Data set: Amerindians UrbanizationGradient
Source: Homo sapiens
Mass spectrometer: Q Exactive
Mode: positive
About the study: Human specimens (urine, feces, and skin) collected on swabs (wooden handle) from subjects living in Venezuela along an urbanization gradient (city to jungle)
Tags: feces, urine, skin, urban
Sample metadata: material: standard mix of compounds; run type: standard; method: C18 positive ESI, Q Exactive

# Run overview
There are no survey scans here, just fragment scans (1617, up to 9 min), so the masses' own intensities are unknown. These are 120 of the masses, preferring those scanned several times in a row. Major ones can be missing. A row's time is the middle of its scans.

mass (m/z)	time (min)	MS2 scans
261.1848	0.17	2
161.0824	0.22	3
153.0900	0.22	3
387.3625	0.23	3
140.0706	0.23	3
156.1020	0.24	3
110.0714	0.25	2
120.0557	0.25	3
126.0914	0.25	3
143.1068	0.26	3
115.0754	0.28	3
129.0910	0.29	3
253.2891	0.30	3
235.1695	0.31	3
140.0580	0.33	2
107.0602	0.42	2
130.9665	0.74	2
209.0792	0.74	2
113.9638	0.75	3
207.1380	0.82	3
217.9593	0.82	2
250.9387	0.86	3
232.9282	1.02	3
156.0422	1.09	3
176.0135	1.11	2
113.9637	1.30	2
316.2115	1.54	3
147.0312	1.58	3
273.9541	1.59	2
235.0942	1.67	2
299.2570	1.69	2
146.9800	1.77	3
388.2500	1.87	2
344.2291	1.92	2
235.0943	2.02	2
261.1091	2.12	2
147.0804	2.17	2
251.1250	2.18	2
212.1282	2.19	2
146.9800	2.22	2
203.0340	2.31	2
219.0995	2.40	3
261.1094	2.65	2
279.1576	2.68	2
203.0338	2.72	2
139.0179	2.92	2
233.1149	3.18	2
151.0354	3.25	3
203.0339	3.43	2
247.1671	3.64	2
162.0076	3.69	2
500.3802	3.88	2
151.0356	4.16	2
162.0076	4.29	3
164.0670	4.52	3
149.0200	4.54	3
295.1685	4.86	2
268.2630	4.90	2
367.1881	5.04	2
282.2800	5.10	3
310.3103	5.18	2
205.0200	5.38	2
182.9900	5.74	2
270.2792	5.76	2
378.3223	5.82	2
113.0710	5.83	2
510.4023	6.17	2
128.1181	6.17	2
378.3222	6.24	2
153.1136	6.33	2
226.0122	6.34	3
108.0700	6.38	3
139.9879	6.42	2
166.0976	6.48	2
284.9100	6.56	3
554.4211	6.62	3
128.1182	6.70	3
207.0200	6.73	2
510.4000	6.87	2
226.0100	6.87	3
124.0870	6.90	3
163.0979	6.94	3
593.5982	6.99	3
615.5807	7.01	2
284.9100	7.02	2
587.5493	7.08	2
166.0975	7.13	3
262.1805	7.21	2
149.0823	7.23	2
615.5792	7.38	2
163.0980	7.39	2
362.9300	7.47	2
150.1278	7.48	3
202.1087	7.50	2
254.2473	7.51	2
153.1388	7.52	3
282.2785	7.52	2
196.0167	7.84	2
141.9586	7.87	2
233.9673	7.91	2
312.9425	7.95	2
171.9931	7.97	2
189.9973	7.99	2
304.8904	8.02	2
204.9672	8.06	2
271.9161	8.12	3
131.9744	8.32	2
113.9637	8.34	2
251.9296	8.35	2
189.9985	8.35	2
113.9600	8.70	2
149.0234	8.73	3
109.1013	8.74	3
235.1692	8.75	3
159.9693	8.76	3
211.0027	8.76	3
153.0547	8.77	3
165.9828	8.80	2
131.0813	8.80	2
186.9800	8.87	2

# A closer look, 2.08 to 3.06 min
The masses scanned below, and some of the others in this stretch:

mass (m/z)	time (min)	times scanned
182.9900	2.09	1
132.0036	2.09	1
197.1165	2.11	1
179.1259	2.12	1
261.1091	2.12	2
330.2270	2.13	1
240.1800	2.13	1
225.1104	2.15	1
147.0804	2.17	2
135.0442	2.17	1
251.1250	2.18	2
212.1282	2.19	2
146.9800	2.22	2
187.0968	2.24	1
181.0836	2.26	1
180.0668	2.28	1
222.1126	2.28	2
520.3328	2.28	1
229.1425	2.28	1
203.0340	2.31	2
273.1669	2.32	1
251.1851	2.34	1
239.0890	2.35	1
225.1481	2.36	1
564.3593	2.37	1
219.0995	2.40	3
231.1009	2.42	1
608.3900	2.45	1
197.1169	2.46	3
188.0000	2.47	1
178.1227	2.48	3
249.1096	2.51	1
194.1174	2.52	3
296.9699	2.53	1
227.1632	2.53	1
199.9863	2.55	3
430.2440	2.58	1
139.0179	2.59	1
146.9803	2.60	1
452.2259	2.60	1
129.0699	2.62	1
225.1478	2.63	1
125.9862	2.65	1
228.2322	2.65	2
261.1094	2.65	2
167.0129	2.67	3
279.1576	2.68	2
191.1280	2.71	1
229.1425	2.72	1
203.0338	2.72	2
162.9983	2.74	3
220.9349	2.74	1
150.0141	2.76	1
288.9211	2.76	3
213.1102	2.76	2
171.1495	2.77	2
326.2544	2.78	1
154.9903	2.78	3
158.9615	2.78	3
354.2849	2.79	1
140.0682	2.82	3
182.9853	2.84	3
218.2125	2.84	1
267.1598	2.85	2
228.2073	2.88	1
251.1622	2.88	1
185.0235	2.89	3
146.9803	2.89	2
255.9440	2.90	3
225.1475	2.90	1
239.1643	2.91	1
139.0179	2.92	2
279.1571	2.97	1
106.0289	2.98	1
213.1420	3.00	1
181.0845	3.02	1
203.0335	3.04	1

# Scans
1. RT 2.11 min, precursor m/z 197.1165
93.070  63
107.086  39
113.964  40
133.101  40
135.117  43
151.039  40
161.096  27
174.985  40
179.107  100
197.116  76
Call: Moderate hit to Loliolide, CC1(C)CC(O)CC2(C)OC(=O)C=C12; C11H16O3 as [M+H]+. The formula is firmer than the structure. Compound class: Organoheterocyclic compounds > Benzofurans.
Peak formulas, by exact mass:
93.070 = C7H9+
107.086 = C8H11+ (C3H6O3 lost)
133.101 = C10H13+ (CH2O2 + H2O lost)
135.117 = C10H15+ (CH2O3 lost)
161.096 = C11H13O+ (2 H2O lost)
179.107 = C11H15O2+ (H2O lost)
197.116 = precursor

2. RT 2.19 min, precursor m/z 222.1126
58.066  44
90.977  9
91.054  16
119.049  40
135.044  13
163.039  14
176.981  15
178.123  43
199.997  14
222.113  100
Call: Composition C12H16NO3+; not identified further. Confidence 1.00.
Peak formulas, by exact mass:
58.066 = C3H8N+
91.054 = C7H7+
119.049 = C8H7O+
135.044 = C8H7O2+ (C4H9NO lost)
163.039 = C9H7O3+ (C3H9N lost)
178.123 = C11H16NO+ (CO2 lost)
222.113 = precursor
Candidates for C12H16NO3 [M]+, with the chance of each:
C[N+](C)(C)CC(=O)c1ccc(C(=O)O)cc1 (in silico) 10%
C[N+](C)(C)C(C(=O)O)C(=O)c1ccccc1 (in silico) 10%
none of these 80%

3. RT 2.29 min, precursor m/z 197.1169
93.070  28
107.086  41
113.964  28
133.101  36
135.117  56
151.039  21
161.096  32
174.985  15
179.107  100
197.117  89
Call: C11H16O3, [M+H]+: Loliolide or an isomer (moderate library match). C1=C2C(C)(C)CC(O)CC2(C)OC1=O. Belongs to Organoheterocyclic compounds / Benzofurans.
Peak formulas, by exact mass:
93.070 = C7H9+
107.086 = C8H11+ (C3H6O3 lost)
133.101 = C10H13+ (CH2O2 + H2O lost)
135.117 = C10H15+ (CH2O3 lost)
161.096 = C11H13O+ (2 H2O lost)
179.107 = C11H15O2+ (H2O lost)
197.117 = precursor

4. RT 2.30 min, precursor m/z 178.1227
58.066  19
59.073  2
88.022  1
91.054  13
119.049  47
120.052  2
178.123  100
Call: Composition C11H16NO+; not identified further. Confidence 1.00. Class: Benzene and substituted derivatives.
Peak formulas, by exact mass:
58.066 = C3H8N+
91.054 = C7H7+ (C4H9NO lost)
119.049 = C8H7O+ (C3H9N lost)
178.123 = precursor

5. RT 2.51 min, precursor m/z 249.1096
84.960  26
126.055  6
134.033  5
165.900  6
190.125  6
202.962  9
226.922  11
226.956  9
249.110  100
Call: Composition C12H18NaO4+; not identified further. Another ion of the same compound would help confirm this.

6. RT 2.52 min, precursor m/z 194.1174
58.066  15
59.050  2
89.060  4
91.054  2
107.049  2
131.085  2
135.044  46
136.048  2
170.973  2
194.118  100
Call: Tentatively (4-carboxyphenyl)methyl-trimethylazanium, C[N+](C)(C)Cc1ccc(C(=O)O)cc1 (C11H16NO2, [M]+). Confidence 0.56.
Peak formulas, by exact mass:
58.066 = C3H8N+
107.049 = C7H7O+ (C4H9NO lost)
131.085 = C10H11+ (CH5NO2 lost)
135.044 = C8H7O2+ (C3H9N lost)
194.118 = precursor
Candidates for C11H16NO2 [M]+, with the chance of each:
(4-carboxyphenyl)methyl-trimethylazanium, C[N+](C)(C)Cc1ccc(C(=O)O)cc1 56%
(3-carboxyphenyl)methyl-trimethylazanium, C[N+](C)(C)Cc1cccc(C(=O)O)c1 6%
none of these 38%

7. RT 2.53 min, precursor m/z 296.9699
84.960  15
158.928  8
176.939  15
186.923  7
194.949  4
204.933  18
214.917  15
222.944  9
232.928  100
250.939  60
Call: Likely inorganic or metal-containing ion. Confidence 0.80.

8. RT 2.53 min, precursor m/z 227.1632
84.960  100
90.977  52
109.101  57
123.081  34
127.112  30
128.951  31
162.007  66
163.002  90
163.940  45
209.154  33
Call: Composition C13H23O3+; not identified further. A better scan would help confirm this. Some main peaks are unassigned, so the spectrum may be mixed.

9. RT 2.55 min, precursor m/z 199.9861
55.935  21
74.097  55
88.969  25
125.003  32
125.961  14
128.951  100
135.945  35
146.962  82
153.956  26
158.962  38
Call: Likely inorganic or metal-containing ion. Confidence 0.80.

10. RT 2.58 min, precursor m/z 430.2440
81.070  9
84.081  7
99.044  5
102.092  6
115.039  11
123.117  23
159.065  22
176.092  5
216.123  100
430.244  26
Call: Likely COC(=O)CCC(=O)OCCN1C(C)(C)CC(OC(=O)CCC(=O)OC)CC1(C)C (C21H35NO8, [M+H]+). Confidence 0.78. Class: Carboxylic acids and derivatives.
Peak formulas, by exact mass:
81.070 = C6H9+
84.081 = C5H10N+ tetrahydropyridinium (piperidine type)
99.044 = C5H7O2+
102.092 = C5H12NO+
115.039 = C5H7O3+ from *C(=O)CCC(=O)OC
123.117 = C9H15+
159.065 = C7H11O4+ from *CCOC(=O)CCC(=O)OC
176.092 = C7H14NO4+
216.123 = C10H18NO4+
430.244 = precursor
Candidates for C21H35NO8 [M+H]+, with the chance of each:
COC(=O)CCC(=O)OCCN1C(C)(C)CC(OC(=O)CCC(=O)OC)CC1(C)C 78%
none of these 22%

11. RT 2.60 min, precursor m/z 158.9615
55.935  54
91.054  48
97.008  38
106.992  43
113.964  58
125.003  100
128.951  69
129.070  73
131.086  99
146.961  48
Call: Likely salt cluster ion. Confidence 0.97.

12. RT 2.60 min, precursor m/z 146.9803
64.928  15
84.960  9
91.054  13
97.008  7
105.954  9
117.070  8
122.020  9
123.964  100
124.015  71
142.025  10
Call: Not annotated.

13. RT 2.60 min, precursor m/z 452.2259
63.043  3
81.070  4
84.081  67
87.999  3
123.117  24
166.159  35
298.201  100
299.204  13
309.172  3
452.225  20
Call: Appears at about the same time as scan 10, and the two masses fit one molecule, C21H35NO8, as [M+H]+ there and [M+Na]+ here. Tentatively COC(=O)CCC(=O)OCCN1C(C)(C)CC(OC(=O)CCC(=O)OC)CC1(C)C (C21H35NO8, [M+Na]+). Confidence 0.52.
Peak formulas, by exact mass:
84.081 = C5H10N+
123.117 = C9H15+
166.159 = C11H20N+
298.201 = C16H28NO4+
452.225 = precursor
Candidates for C21H35NO8 [M+Na]+, with the chance of each:
COC(=O)CCC(=O)OCCN1C(C)(C)CC(OC(=O)CCC(=O)OC)CC1(C)C 52%
none of these 48%

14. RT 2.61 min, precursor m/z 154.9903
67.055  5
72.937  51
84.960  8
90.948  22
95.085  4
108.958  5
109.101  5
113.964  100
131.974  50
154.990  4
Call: Likely inorganic or metal-containing ion. Confidence 0.80.

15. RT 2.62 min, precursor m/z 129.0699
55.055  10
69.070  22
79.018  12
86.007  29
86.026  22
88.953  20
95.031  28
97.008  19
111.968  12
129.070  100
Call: Ion formula probably C10H9+.

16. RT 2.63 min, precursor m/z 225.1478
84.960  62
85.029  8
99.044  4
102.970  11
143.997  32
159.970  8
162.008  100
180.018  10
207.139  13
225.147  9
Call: Ion formula probably C13H21O3+. A better scan would help confirm this. Some main peaks are unassigned, so the spectrum may be mixed.

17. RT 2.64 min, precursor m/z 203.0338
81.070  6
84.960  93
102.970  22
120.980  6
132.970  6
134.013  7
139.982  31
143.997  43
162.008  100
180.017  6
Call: Probably not a sample metabolite as such: calcium adduct ion, CaC5H11N2O4+. Confidence 0.66.

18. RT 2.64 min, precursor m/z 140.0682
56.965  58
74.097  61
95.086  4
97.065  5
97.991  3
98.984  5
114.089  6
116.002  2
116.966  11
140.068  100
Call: No annotation.

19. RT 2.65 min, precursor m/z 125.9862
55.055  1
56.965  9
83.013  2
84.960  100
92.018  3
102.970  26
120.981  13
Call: Probably not a sample metabolite as such: calcium adduct ion, CaC3H4NO2+. Confidence 0.65.

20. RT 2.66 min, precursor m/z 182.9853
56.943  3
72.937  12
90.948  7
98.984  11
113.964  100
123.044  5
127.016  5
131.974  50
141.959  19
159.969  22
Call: Likely inorganic or metal-containing ion. Confidence 0.80.

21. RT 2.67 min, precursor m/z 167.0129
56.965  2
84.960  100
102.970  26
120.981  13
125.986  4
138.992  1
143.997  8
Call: Likely inorganic or metal-containing ion. Confidence 0.80.

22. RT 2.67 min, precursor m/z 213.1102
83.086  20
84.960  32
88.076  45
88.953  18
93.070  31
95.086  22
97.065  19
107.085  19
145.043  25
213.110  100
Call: Ion formula probably C9H18NaO4+. The call may need more than this one scan.

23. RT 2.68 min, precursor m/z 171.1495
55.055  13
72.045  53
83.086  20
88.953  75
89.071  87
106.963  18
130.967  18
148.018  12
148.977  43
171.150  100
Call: Composition C9H19N2O+; not identified further.

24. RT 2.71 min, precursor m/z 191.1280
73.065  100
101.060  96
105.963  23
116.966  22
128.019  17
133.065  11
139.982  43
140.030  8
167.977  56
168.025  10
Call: C9H19O4+; most likely C9H18O4 as [M+H]+. No structure assigned. Confidence 0.89.
Peak formulas, by exact mass:
73.065 = C4H9O+
101.060 = C5H9O2+ (C4H10O2 lost)
Candidates for C9H18O4 [M+H]+, with the chance of each:
1-(1-methoxypropan-2-yloxy)propan-2-yl acetate, COCC(C)OCC(C)OC(C)=O 24%
none of these 76%

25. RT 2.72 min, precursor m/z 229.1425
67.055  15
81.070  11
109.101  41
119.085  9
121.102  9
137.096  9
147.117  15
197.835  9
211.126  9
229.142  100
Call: Small ions: 121.102 C9H13+, 109.101 C8H13+, 81.070 C6H9+, 67.055 C5H7+. Candidate ion formulas, none certain: C12H21O4+, score 0.32.

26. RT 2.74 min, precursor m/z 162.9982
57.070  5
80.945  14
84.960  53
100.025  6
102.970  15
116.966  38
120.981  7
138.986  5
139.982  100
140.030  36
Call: Likely inorganic or metal-containing ion. Confidence 0.80.

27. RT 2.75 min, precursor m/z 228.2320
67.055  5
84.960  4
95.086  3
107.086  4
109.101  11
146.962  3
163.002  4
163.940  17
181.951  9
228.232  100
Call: Ion formula probably C14H30NO+. The call may need more than this one scan.

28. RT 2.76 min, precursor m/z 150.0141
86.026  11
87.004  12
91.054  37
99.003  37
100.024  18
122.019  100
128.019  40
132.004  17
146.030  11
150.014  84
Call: Mass differences fit H2O to 132.004, CO to 122.019.

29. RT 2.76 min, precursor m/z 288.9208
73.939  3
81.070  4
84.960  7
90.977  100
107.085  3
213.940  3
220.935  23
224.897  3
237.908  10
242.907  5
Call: Likely inorganic or metal-containing ion. Confidence 0.80.

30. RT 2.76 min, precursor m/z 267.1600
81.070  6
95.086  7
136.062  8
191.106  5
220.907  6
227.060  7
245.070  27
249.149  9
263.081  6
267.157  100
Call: Mass differences fit H2O to 249.149. Small ions: 95.086 C7H11+, 81.070 C6H9+.

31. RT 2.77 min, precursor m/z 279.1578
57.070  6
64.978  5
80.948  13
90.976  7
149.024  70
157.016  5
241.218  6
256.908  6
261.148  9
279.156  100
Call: Mass differences fit H2O to 261.148. Candidate ion formulas, none certain: C16H23O4+, score 0.67. Top candidate: [M+H]+ of C16H22O4. Under C16H23O4+: fragments: 261.148 C16H21O3+, 149.024 C8H5O3+, 57.070 C4H9+.

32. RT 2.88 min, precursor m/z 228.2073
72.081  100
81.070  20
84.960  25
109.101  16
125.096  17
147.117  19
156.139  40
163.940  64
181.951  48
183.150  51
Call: Ion formula probably C12H26N3O+. A better scan would help confirm this. Confidence 0.90.
Peak formulas, by exact mass:
72.081 = C4H10N+
81.070 = C6H9+
109.101 = C8H13+
125.096 = C8H13O+
156.139 = C9H18NO+ (C3H8N2 lost)
183.150 = C10H19N2O+ (C2H7N lost)

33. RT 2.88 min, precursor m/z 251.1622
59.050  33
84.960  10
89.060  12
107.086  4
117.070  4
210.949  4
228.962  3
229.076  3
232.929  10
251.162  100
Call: Small ions: 89.060 C4H9O2+, 59.050 C3H7O+. Often a marker: 89.060 (polyethylene glycol unit); isomers are possible.

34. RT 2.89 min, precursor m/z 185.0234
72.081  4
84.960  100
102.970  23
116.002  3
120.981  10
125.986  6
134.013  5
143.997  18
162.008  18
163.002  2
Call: Probably not a sample metabolite as such: calcium adduct ion, CaC5H9N2O3+. Confidence 0.93.

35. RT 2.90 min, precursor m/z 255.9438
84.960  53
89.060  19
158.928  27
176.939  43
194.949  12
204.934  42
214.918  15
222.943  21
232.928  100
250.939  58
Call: Likely inorganic or metal-containing ion. Confidence 0.80.

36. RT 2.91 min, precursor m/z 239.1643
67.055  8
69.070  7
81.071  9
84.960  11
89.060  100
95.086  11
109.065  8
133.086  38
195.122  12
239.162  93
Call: Candidate ion formulas, none certain: C14H23O3+, score 0.86. Under C14H23O3+: fragments: 109.065 C7H9O+, 95.086 C7H11+, 81.071 C6H9+, 69.070 C5H9+, 67.055 C5H7+.

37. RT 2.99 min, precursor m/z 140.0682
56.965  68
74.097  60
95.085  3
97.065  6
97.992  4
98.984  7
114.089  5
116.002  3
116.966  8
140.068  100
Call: Unassigned.

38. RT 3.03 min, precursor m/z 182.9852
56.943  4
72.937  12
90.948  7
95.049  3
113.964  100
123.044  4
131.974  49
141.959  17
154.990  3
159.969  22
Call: Likely inorganic or metal-containing ion. Confidence 0.80.

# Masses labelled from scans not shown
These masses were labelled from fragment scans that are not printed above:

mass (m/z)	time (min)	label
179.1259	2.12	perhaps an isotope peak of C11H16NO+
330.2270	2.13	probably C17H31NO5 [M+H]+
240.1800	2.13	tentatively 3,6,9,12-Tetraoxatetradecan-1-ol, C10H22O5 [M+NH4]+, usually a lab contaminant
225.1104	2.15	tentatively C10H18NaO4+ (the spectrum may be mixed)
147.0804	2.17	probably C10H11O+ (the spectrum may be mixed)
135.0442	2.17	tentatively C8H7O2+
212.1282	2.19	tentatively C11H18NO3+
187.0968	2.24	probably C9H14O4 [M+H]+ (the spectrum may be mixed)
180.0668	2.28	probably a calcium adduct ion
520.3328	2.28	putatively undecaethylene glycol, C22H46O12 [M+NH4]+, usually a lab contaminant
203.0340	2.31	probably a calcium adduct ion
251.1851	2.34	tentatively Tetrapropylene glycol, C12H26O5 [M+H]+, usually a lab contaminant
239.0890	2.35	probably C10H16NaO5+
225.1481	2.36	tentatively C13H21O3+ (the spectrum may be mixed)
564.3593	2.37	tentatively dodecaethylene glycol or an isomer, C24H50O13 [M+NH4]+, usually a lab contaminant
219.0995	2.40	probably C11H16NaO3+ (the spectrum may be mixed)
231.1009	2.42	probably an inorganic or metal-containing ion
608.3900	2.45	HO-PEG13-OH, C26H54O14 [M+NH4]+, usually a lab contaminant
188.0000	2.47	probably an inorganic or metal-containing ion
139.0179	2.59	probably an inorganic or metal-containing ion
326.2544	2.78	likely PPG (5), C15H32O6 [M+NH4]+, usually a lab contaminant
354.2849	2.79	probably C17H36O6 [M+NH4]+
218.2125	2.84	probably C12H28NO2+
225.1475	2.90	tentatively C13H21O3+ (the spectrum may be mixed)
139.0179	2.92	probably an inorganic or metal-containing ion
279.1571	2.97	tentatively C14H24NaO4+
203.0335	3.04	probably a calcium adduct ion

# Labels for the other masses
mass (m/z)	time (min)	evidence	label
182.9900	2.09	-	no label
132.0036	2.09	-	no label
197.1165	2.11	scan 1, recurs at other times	tentatively Loliolide or an isomer, C11H16O3 [M+H]+ (perhaps background, or a peak's tail)
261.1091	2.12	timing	probably [M+K]+ of the molecule that gives 240.1800 (tentatively 3,6,9,12-Tetraoxatetradecan-1-ol), usually a lab contaminant
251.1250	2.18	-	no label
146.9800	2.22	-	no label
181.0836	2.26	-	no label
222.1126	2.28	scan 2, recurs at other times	C12H16NO3+ (perhaps background, or a peak's tail)
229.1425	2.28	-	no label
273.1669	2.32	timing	probably [M+Na]+ of the molecule that gives 251.1851 (tentatively Tetrapropylene glycol), usually a lab contaminant
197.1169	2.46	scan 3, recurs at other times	tentatively Loliolide or an isomer, C11H16O3 [M+H]+ (perhaps background, or a peak's tail)
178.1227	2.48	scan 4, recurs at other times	C11H16NO+ (perhaps background, or a peak's tail)
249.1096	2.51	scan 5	probably C12H18NaO4+
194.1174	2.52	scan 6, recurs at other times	tentatively (4-carboxyphenyl)methyl-trimethylazanium, C11H16NO2 [M]+, usually a lab contaminant (perhaps background, or a peak's tail)
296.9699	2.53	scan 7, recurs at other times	probably an inorganic or metal-containing ion (perhaps background, or a peak's tail)
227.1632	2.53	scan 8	probably C13H23O3+ (the spectrum may be mixed)
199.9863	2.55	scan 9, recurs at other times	probably an inorganic or metal-containing ion (perhaps background, or a peak's tail)
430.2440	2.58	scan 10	likely COC(=O)CCC(=O)OCCN1C(C)(C)CC(OC(=O)CCC(=O)OC)CC1(C)C, C21H35NO8 [M+H]+, usually a lab contaminant
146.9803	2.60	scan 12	no label
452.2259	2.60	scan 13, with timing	probably [M+Na]+ of the molecule that gives 430.2440 (C21H35NO8), usually a lab contaminant
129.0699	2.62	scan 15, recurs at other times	tentatively C10H9+ (perhaps background, or a peak's tail)
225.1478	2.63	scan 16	tentatively C13H21O3+ (the spectrum may be mixed)
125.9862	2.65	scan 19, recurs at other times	probably a calcium adduct ion (perhaps background, or a peak's tail)
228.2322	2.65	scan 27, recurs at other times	tentatively C14H30NO+ (perhaps background, or a peak's tail)
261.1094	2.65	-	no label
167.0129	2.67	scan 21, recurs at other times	probably an inorganic or metal-containing ion (perhaps background, or a peak's tail)
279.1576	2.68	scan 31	no label
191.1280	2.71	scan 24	probably C9H18O4 [M+H]+
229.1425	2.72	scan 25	no label
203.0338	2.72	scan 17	probably a calcium adduct ion
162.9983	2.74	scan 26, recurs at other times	probably an inorganic or metal-containing ion (perhaps background, or a peak's tail)
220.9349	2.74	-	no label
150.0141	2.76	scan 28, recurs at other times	no label (perhaps background, or a peak's tail)
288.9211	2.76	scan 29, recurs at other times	probably an inorganic or metal-containing ion (perhaps background, or a peak's tail)
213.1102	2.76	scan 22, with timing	probably [M+Na]+ of the molecule that gives 191.1280 (C9H18O4)
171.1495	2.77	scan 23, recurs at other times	probably C9H19N2O+ (perhaps background, or a peak's tail)
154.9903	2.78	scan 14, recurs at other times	probably an inorganic or metal-containing ion (perhaps background, or a peak's tail)
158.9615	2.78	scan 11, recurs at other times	probably a salt cluster ion (perhaps background, or a peak's tail)
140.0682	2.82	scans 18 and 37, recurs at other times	no label (perhaps background, or a peak's tail)
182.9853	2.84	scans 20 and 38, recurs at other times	probably an inorganic or metal-containing ion (perhaps background, or a peak's tail)
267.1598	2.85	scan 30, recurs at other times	no label (perhaps background, or a peak's tail)
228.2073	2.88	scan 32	tentatively C12H26N3O+
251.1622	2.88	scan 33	no label
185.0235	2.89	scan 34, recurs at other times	probably a calcium adduct ion (perhaps background, or a peak's tail)
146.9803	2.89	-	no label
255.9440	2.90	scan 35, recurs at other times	probably an inorganic or metal-containing ion (perhaps background, or a peak's tail)
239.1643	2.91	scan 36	no label
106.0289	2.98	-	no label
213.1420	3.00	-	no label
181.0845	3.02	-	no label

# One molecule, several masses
- At 2.13 min, 2 masses probably come from one molecule, tentatively 3,6,9,12-Tetraoxatetradecan-1-ol (C10H22O5), usually a lab contaminant: 240.1800 [M+NH4]+ and 261.1091 [M+K]+.
- At 2.34 min, 2 masses probably come from one molecule, tentatively Tetrapropylene glycol (C12H26O5), usually a lab contaminant: 251.1851 [M+H]+ and 273.1669 [M+Na]+.
- At 2.58 min, 2 masses probably come from one molecule, likely COC(=O)CCC(=O)OCCN1C(C)(C)CC(OC(=O)CCC(=O)OC)CC1(C)C (C21H35NO8), usually a lab contaminant: 430.2440 [M+H]+ and 452.2259 [M+Na]+.
- At 2.71 min, 2 masses probably come from one molecule, C9H18O4: 191.1280 [M+H]+ and 213.1102 [M+Na]+.